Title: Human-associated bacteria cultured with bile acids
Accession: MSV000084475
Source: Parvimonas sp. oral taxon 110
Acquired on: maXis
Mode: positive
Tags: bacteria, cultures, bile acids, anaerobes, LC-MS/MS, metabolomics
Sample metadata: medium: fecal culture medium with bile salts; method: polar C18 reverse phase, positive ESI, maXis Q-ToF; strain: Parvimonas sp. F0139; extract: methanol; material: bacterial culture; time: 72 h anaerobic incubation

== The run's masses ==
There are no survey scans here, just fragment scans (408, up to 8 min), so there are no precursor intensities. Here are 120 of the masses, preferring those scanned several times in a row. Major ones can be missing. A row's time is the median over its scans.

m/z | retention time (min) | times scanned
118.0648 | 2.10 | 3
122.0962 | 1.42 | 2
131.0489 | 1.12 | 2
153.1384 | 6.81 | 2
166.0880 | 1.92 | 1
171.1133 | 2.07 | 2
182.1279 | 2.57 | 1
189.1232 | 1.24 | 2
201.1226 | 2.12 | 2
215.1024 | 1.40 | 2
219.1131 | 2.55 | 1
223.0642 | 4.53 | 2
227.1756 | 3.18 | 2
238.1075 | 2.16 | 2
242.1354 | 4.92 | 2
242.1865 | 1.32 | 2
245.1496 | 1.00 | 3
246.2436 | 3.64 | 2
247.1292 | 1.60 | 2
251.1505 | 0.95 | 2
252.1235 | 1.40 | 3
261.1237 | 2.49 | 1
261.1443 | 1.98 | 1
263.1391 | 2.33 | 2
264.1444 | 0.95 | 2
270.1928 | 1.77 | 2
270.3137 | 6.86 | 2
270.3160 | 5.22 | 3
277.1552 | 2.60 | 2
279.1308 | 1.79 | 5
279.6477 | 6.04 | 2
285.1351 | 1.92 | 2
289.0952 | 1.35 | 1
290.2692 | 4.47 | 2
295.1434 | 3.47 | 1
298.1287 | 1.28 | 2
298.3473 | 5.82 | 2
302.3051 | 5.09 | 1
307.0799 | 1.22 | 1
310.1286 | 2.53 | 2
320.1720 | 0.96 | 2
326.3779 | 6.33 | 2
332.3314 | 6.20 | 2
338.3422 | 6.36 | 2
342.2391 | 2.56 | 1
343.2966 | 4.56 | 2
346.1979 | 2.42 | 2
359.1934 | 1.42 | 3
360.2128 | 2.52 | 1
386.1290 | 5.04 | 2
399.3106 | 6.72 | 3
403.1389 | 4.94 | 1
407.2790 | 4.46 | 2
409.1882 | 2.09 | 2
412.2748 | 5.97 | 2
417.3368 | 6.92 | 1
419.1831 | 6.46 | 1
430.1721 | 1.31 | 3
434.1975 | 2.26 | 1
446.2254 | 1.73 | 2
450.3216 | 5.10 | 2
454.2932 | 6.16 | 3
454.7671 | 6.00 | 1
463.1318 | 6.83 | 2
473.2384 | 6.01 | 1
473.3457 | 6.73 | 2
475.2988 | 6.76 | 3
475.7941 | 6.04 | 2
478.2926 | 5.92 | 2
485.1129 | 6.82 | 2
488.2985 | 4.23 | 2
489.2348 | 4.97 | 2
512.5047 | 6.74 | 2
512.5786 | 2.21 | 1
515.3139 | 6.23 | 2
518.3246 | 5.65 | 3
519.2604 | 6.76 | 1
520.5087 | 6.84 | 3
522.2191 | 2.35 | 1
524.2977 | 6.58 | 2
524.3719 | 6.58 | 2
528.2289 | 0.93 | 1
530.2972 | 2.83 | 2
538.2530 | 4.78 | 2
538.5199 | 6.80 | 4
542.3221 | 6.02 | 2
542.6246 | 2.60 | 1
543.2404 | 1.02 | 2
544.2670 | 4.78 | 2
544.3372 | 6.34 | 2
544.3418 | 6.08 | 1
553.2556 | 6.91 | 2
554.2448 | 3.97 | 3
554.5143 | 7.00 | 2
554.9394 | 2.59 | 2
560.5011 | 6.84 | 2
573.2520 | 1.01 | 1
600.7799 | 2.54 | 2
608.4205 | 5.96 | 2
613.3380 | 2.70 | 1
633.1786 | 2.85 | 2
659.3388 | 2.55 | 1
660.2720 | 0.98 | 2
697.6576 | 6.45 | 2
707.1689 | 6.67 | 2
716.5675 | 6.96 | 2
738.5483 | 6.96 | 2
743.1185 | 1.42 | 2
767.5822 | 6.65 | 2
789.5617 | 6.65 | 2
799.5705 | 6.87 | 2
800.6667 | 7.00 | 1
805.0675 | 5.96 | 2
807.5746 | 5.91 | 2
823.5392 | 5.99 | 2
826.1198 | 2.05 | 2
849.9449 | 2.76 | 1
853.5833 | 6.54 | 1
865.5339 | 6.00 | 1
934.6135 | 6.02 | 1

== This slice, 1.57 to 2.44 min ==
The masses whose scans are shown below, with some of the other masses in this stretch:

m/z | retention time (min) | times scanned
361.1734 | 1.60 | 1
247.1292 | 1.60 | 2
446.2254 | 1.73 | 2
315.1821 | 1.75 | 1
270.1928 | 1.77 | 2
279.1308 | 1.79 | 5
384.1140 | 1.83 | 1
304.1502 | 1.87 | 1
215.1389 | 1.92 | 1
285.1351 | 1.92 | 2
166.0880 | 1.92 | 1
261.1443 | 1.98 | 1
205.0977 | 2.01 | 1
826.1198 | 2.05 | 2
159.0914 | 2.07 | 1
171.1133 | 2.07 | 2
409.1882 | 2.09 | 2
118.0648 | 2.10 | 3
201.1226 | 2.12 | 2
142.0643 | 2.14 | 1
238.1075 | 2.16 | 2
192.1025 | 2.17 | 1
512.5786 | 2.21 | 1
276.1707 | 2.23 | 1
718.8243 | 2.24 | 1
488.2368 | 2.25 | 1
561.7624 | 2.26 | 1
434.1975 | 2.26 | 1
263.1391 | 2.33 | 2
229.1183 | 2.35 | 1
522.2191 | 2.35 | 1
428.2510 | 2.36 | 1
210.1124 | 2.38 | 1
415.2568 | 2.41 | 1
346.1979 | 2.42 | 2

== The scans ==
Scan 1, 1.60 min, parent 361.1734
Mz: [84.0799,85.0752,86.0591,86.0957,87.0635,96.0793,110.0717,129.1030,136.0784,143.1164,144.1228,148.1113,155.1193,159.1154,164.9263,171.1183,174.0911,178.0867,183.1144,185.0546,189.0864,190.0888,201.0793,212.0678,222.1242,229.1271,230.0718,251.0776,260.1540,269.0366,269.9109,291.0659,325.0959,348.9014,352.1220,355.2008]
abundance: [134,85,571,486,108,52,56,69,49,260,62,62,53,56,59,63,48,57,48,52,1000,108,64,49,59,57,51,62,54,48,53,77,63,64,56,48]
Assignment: Low-mass fragments fit 148.1113 C10H14N+, 86.0957 C5H12N+, 86.0591 C4H8NO+, 85.0752 C4H9N2+, 84.0799 C5H10N+.

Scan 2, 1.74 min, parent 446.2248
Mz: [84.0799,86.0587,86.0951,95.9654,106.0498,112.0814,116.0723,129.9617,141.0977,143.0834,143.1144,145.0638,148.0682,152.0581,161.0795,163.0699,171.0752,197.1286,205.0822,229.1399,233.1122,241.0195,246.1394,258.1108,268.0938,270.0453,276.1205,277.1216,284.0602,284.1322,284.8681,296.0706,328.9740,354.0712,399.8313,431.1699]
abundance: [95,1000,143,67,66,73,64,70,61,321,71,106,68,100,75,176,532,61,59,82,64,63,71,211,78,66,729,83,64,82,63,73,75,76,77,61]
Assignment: Ion C18H32N5O8+, likely [M+H]+ of C18H31N5O8; structure open.
Peak assignments: 258.1108 = C15H16NO3+; 241.0195 = C7H5N4O6+; 233.1122 = C9H17N2O5+; 205.0822 = C7H13N2O5+; 197.1286 = C10H17N2O2+; 171.0752 = C7H11N2O3+; 145.0638 = C10H9O+; 106.0498 = C3H8NO3+; 84.0799 = C5H10N+
Structure candidates for C18H31N5O8 [M+H]+, most likely first: CC(C)CC(NC(=O)CN)C(=O)N1CC(O)CC1C(=O)NCC(=O)NC(CO)C(=O)O (in silico) 0.07; CCC(C)C(NC(=O)CN)C(=O)N1CC(O)CC1C(=O)NCC(=O)NC(CO)C(=O)O (in silico) 0.04; other 0.89

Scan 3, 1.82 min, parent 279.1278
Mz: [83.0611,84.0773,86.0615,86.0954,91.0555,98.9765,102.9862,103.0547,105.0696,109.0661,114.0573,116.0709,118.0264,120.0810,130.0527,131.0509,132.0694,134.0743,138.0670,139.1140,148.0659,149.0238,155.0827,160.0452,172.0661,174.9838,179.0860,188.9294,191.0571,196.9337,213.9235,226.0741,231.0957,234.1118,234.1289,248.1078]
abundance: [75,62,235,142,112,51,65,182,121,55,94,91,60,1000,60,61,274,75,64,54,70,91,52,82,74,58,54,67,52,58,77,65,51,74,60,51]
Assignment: Low-mass fragments fit 120.0810 C8H10N+, 103.0547 C8H7+, 86.0954 C5H12N+, 83.0611 C4H7N2+.

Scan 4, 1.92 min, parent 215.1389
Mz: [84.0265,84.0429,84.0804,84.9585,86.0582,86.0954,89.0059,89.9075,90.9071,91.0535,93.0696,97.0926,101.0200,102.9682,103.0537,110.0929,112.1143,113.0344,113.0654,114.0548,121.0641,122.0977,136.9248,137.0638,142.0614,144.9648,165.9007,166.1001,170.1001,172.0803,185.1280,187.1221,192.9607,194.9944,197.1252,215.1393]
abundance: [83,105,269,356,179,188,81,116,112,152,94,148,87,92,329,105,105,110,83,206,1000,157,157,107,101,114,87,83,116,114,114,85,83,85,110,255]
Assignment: The ion is C10H19N2O3+.
Peak assignments: 215.1393 = C10H19N2O3+ precursor; 185.1280 = C9H17N2O2+ (loss of CH2O); 121.0641 = C8H9O+; 114.0548 = C5H8NO2+; 113.0344 = C4H5N2O2+; 103.0537 = C8H7+; 93.0696 = C7H9+; 91.0535 = C7H7+; 86.0954 = C5H12N+; 84.0804 = C5H10N+

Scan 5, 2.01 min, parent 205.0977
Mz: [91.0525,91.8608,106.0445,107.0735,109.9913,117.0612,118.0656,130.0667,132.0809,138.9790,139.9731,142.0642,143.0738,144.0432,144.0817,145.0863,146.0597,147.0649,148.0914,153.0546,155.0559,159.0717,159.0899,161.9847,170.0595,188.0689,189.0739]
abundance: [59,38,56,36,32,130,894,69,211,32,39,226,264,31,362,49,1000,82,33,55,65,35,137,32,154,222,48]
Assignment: Likely Tryptophan, NC(Cc1c[nH]c2ccccc12)C(=O)O (C11H12N2O2, [M+H]+). Class: Indoles and derivatives. A better scan would help confirm this.
Peak assignments: 170.0595 = C11H8NO+ (loss of H2O + NH3); 146.0597 = C9H8NO+ (loss of C2H5NO); 142.0642 = C10H8N+ (loss of CH5NO2); 132.0809 = C9H10N+ (piece *Cc1c[nH]c2ccccc12); 118.0656 = C8H8N+ (piece *c1c[nH]c2ccccc12)
Structure candidates for C11H12N2O2 [M+H]+, most likely first: Tryptophan, NC(Cc1c[nH]c2ccccc12)C(=O)O 0.76; other 0.24

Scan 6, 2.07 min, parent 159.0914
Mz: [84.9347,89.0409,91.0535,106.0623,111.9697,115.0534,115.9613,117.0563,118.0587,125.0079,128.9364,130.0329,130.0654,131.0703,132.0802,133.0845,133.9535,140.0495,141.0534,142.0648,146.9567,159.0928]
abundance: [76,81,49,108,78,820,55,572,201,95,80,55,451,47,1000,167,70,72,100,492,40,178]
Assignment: Ion C10H11N2+, likely [M+H]+ of C10H10N2; structure open. Class: Indoles and derivatives.
Peak assignments: 159.0928 = C10H11N2+ precursor; 142.0648 = C10H8N+ (loss of NH3); 132.0802 = C9H10N+ (loss of HCN); 130.0654 = C9H8N+ (loss of CH3N); 117.0563 = C8H7N+•; 115.0534 = C9H7+ (loss of CH4N2); 91.0535 = C7H7+ (loss of C3H4N2)
Structure candidates for C10H10N2 [M+H]+, most likely first: 1,2,3,4-tetrahydropyrrolo[2,3-b]indole, c1ccc2c3c([nH]c2c1)NCC3 0.39; 3-(aziridin-2-yl)-1H-indole, c1ccc2c(C3CN3)c[nH]c2c1 0.10; 2-(1H-indol-3-yl)ethanimine, N=CCc1c[nH]c2ccccc12 0.06; other 0.45

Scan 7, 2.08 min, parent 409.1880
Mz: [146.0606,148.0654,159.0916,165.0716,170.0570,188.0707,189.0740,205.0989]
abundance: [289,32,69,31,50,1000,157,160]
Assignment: Appears at about the same time as scan 5, and together they fit one molecule, C11H12N2O2, as [M+H]+ there and [2M+H]+ here. The ion is then C22H25N4O4+.
Peak assignments: 188.0707 = C11H10NO2+; 159.0916 = C10H11N2+; 146.0606 = C9H8NO+

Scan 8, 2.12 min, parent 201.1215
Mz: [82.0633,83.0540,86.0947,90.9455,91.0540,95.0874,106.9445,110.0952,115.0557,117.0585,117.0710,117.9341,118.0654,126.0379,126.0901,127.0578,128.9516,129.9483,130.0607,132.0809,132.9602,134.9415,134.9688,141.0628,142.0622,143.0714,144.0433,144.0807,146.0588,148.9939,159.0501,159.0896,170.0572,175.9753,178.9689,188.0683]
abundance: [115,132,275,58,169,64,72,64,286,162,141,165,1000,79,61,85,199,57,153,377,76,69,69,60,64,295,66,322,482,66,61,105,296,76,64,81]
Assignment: Unassigned.

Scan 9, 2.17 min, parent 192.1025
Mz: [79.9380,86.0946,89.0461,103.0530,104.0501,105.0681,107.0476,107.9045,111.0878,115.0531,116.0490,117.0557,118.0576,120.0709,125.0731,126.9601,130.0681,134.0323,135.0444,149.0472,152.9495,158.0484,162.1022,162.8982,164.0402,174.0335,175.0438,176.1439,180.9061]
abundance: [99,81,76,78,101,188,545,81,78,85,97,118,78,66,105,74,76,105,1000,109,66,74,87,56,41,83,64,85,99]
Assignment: Best ion formula, uncertain: C11H14NO2+.
Peak assignments: 149.0472 = C8H7NO2+•; 135.0444 = C8H7O2+ (loss of C3H7N); 116.0490 = C8H6N+ (loss of C3H8O2); 115.0531 = C9H7+ (loss of C2H7NO2); 104.0501 = C7H6N+ (loss of C4H8O2); 103.0530 = C8H7+ (loss of C3H7NO2)

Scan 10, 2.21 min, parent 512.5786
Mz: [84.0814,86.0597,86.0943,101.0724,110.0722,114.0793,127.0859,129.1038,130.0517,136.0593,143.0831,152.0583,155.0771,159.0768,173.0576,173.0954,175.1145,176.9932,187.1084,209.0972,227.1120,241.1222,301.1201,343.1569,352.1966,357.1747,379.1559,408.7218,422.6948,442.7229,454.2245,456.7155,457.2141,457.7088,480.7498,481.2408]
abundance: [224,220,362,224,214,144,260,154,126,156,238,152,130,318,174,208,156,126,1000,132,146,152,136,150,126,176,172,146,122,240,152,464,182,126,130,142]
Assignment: Low-mass fragments fit 86.0597 C4H8NO+, 84.0814 C5H10N+.

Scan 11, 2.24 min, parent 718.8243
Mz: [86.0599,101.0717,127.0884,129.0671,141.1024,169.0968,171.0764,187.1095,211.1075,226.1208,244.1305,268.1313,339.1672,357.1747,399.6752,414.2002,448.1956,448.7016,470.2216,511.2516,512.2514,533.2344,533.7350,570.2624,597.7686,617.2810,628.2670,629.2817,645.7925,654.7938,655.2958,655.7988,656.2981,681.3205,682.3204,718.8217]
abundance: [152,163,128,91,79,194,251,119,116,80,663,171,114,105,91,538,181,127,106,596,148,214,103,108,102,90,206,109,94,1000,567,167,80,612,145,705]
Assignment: Low-mass fragments fit 141.1024 C7H13N2O+, 101.0717 C4H9N2O+, 86.0599 C4H8NO+.

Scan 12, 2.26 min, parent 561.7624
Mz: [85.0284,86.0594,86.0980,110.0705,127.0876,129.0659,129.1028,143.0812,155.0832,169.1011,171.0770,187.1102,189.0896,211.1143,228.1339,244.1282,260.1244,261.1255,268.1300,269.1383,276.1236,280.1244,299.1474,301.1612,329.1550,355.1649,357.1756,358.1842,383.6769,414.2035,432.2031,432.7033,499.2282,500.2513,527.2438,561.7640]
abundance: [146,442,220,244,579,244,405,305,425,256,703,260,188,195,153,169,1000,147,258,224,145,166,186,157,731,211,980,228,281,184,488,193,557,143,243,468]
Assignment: Low-mass fragments fit 169.1011 C13H13+, 143.0812 C6H11N2O2+, 129.1028 C6H13N2O+, 110.0705 C5H8N3+, 86.0594 C4H8NO+, 85.0284 C4H5O2+.

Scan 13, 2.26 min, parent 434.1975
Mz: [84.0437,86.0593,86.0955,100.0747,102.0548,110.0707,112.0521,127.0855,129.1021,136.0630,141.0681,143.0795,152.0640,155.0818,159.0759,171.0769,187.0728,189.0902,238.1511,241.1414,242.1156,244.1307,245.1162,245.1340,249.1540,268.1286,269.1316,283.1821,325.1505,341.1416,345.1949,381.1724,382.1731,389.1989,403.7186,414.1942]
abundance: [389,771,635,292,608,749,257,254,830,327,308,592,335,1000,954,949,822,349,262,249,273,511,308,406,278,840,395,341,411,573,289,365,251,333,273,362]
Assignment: Low-mass fragments fit 159.0759 C6H11N2O3+, 110.0707 C5H8N3+, 102.0548 C4H8NO2+, 86.0955 C5H12N+, 86.0593 C4H8NO+, 84.0437 C4H6NO+.

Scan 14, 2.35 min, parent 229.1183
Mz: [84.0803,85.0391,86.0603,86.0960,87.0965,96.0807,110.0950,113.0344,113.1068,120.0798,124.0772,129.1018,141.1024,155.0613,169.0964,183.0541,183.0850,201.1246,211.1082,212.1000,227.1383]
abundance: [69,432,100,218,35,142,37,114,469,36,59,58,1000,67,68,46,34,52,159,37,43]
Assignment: Ion C10H17N2O4+, likely [M+H]+ of C10H16N2O4; structure open. Class: Carboxylic acids and derivatives.
Peak assignments: 211.1082 = C10H15N2O3+ (loss of H2O); 169.0964 = C8H13N2O2+ (loss of C2H4O2); 141.1024 = C7H13N2O+ (loss of C3H4O3); 129.1018 = C6H13N2O+; 113.1068 = C6H13N2+; 113.0344 = C4H5N2O2+; 96.0807 = C6H10N+; 86.0960 = C5H12N+; 86.0603 = C4H8NO+; 85.0391 = C3H5N2O+; 84.0803 = C5H10N+
Structure candidates for C10H16N2O4 [M+H]+, most likely first: 2-(5-butan-2-yl-3,6-dioxopiperazin-2-yl)acetic acid, CCC(C)C1NC(=O)C(CC(=O)O)NC1=O (in silico) 0.10; CC(C)CC1NC(=O)C(CC(=O)O)NC1=O 0.09; other 0.81

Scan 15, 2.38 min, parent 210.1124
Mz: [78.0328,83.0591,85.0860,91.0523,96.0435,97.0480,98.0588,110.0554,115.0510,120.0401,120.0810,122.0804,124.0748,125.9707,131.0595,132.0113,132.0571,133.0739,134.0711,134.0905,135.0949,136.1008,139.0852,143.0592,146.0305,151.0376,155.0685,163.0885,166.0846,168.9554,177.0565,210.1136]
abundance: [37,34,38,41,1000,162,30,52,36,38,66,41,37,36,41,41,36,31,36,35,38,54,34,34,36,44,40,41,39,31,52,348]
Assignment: Ion C11H16NO3+, likely [M+H]+ of C11H15NO3; structure open.
Peak assignments: 210.1136 = C11H16NO3+ precursor; 122.0804 = C4H12NO3+ (loss of C7H4); 120.0810 = C8H10N+ (loss of C3H6O3); 96.0435 = C5H6NO+

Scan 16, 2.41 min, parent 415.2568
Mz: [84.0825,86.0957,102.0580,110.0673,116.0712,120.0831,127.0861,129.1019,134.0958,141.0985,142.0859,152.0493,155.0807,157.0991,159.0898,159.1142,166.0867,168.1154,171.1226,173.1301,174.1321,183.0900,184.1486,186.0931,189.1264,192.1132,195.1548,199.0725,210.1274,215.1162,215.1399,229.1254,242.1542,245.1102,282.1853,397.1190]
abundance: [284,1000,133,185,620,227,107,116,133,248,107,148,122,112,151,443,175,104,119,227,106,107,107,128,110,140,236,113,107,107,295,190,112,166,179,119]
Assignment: Best ion formula, uncertain: C19H35N4O6+. A better scan would help confirm this.

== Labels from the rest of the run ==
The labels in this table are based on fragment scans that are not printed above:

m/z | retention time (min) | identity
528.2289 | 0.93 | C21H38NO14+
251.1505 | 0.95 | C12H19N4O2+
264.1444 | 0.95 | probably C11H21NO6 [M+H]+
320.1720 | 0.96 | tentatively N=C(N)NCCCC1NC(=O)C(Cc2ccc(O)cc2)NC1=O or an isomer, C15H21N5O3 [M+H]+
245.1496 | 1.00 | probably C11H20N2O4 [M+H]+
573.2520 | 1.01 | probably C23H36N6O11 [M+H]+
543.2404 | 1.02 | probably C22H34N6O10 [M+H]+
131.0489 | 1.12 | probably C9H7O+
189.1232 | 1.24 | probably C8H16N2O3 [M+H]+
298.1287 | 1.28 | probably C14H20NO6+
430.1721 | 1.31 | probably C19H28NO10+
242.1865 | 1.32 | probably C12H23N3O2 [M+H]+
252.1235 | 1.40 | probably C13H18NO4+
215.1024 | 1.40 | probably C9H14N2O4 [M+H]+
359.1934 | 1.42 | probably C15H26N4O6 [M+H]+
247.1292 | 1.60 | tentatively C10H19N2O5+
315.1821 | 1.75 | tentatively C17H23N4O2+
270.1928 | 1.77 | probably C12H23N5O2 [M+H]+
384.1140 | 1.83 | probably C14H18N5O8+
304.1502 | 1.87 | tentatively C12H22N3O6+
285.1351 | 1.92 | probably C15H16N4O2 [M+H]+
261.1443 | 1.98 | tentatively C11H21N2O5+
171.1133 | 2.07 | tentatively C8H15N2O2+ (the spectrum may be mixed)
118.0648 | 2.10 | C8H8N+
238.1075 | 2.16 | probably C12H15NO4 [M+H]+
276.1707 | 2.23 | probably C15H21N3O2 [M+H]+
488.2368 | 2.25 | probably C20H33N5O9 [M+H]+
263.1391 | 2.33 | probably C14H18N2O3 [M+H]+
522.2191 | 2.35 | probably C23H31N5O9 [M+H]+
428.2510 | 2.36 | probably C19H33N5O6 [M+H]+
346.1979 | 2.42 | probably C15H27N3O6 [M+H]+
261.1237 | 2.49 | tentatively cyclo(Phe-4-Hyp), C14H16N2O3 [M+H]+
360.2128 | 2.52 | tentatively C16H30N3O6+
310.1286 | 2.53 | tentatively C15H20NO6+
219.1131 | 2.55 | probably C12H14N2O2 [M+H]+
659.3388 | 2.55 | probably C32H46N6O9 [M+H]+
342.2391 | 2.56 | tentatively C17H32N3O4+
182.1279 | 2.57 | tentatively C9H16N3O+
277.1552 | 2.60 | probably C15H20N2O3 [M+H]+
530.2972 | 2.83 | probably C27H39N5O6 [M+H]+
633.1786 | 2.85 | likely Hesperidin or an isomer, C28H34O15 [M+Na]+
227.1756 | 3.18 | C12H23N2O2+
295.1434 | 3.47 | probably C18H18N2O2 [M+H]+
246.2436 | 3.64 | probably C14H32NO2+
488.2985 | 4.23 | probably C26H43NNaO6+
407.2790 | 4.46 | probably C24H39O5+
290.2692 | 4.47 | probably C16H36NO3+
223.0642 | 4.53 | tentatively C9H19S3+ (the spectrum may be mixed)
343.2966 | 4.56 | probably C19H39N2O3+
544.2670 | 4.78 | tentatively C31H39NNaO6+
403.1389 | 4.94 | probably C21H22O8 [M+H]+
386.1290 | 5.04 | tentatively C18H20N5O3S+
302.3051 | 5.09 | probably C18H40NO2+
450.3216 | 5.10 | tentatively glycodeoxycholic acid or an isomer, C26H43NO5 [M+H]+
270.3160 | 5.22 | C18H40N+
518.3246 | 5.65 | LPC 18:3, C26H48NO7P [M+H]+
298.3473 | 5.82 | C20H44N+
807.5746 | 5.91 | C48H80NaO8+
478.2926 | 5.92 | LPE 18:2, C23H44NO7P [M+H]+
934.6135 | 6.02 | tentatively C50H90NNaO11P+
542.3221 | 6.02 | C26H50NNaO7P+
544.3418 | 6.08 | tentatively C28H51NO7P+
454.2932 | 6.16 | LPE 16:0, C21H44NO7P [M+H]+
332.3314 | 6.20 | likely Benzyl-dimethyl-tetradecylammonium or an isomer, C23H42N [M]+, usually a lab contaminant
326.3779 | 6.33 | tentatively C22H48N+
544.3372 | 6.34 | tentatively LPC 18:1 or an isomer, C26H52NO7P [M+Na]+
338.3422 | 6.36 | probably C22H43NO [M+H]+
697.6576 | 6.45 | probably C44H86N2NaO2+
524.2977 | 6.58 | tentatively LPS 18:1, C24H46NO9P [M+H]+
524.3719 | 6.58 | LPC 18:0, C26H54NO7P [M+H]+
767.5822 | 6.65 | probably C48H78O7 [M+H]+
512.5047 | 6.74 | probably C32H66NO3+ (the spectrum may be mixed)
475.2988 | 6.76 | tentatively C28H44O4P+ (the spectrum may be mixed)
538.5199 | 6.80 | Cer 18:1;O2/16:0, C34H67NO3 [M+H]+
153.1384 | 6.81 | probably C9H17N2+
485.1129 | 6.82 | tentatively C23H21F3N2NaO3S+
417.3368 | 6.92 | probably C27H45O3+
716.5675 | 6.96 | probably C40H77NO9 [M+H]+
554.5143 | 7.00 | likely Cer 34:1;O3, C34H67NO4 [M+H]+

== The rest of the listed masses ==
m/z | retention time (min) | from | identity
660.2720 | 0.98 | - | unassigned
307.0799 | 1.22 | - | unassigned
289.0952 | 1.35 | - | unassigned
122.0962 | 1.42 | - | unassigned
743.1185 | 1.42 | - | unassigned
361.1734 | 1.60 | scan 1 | unassigned
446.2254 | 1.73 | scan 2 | probably C18H31N5O8 [M+H]+
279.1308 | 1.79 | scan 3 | unassigned
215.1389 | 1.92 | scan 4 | C10H19N2O3+
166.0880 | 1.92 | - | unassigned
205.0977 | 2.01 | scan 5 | likely Tryptophan, C11H12N2O2 [M+H]+
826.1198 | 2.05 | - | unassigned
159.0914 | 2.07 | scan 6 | probably C10H10N2 [M+H]+
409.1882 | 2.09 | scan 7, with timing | probably [2M+H]+ of the molecule that gives 205.0977 (likely Tryptophan)
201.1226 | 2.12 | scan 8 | unassigned
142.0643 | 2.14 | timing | probably [M+H-NH3]+ of the molecule that gives 159.0914 (C10H10N2)
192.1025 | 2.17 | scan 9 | tentatively C11H14NO2+
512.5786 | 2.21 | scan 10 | unassigned
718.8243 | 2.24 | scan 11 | unassigned
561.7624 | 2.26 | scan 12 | unassigned
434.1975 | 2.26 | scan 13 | unassigned
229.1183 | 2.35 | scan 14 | probably C10H16N2O4 [M+H]+
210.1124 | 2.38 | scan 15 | probably C11H15NO3 [M+H]+
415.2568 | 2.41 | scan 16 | tentatively C19H35N4O6+
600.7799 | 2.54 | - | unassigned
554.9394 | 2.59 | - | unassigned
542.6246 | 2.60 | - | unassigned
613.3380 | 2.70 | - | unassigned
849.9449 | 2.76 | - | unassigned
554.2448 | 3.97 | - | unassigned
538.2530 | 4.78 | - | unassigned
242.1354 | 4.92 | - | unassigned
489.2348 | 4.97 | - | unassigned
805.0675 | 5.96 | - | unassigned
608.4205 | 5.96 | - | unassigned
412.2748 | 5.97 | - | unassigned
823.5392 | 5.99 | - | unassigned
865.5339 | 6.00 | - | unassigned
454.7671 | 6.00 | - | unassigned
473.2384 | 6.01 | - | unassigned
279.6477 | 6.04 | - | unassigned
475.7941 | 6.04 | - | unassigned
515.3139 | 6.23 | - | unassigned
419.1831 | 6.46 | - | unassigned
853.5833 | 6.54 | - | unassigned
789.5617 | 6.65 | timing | probably [M+Na]+ of the molecule that gives 767.5822 (C48H78O7)
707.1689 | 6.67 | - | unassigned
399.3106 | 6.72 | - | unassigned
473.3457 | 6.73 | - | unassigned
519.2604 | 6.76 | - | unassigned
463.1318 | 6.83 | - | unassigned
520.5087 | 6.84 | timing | probably [M+H-H2O]+ of the molecule that gives 538.5199 (Cer 18:1;O2/16:0)
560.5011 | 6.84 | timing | probably [M+Na]+ of the molecule that gives 538.5199 (Cer 18:1;O2/16:0)
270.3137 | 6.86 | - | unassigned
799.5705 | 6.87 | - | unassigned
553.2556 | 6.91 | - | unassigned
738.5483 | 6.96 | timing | probably [M+Na]+ of the molecule that gives 716.5675 (C40H77NO9)
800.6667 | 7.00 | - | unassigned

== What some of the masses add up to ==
- At 2.01 min, 2 masses probably come from one molecule, likely Tryptophan (C11H12N2O2): 205.0977 [M+H]+ and 409.1882 [2M+H]+.
- At 2.07 min, 2 masses probably come from one molecule, C10H10N2: 159.0914 [M+H]+ and 142.0643 [M+H-NH3]+.
- At 6.65 min, 2 masses probably come from one molecule, C48H78O7: 767.5822 [M+H]+ and 789.5617 [M+Na]+.
- At 6.80 min, 3 masses probably come from one molecule, Cer 18:1;O2/16:0 (C34H67NO3): 538.5199 [M+H]+, 560.5011 [M+Na]+ and 520.5087 [M+H-H2O]+.
- At 6.96 min, 2 masses probably come from one molecule, C40H77NO9: 716.5675 [M+H]+ and 738.5483 [M+Na]+.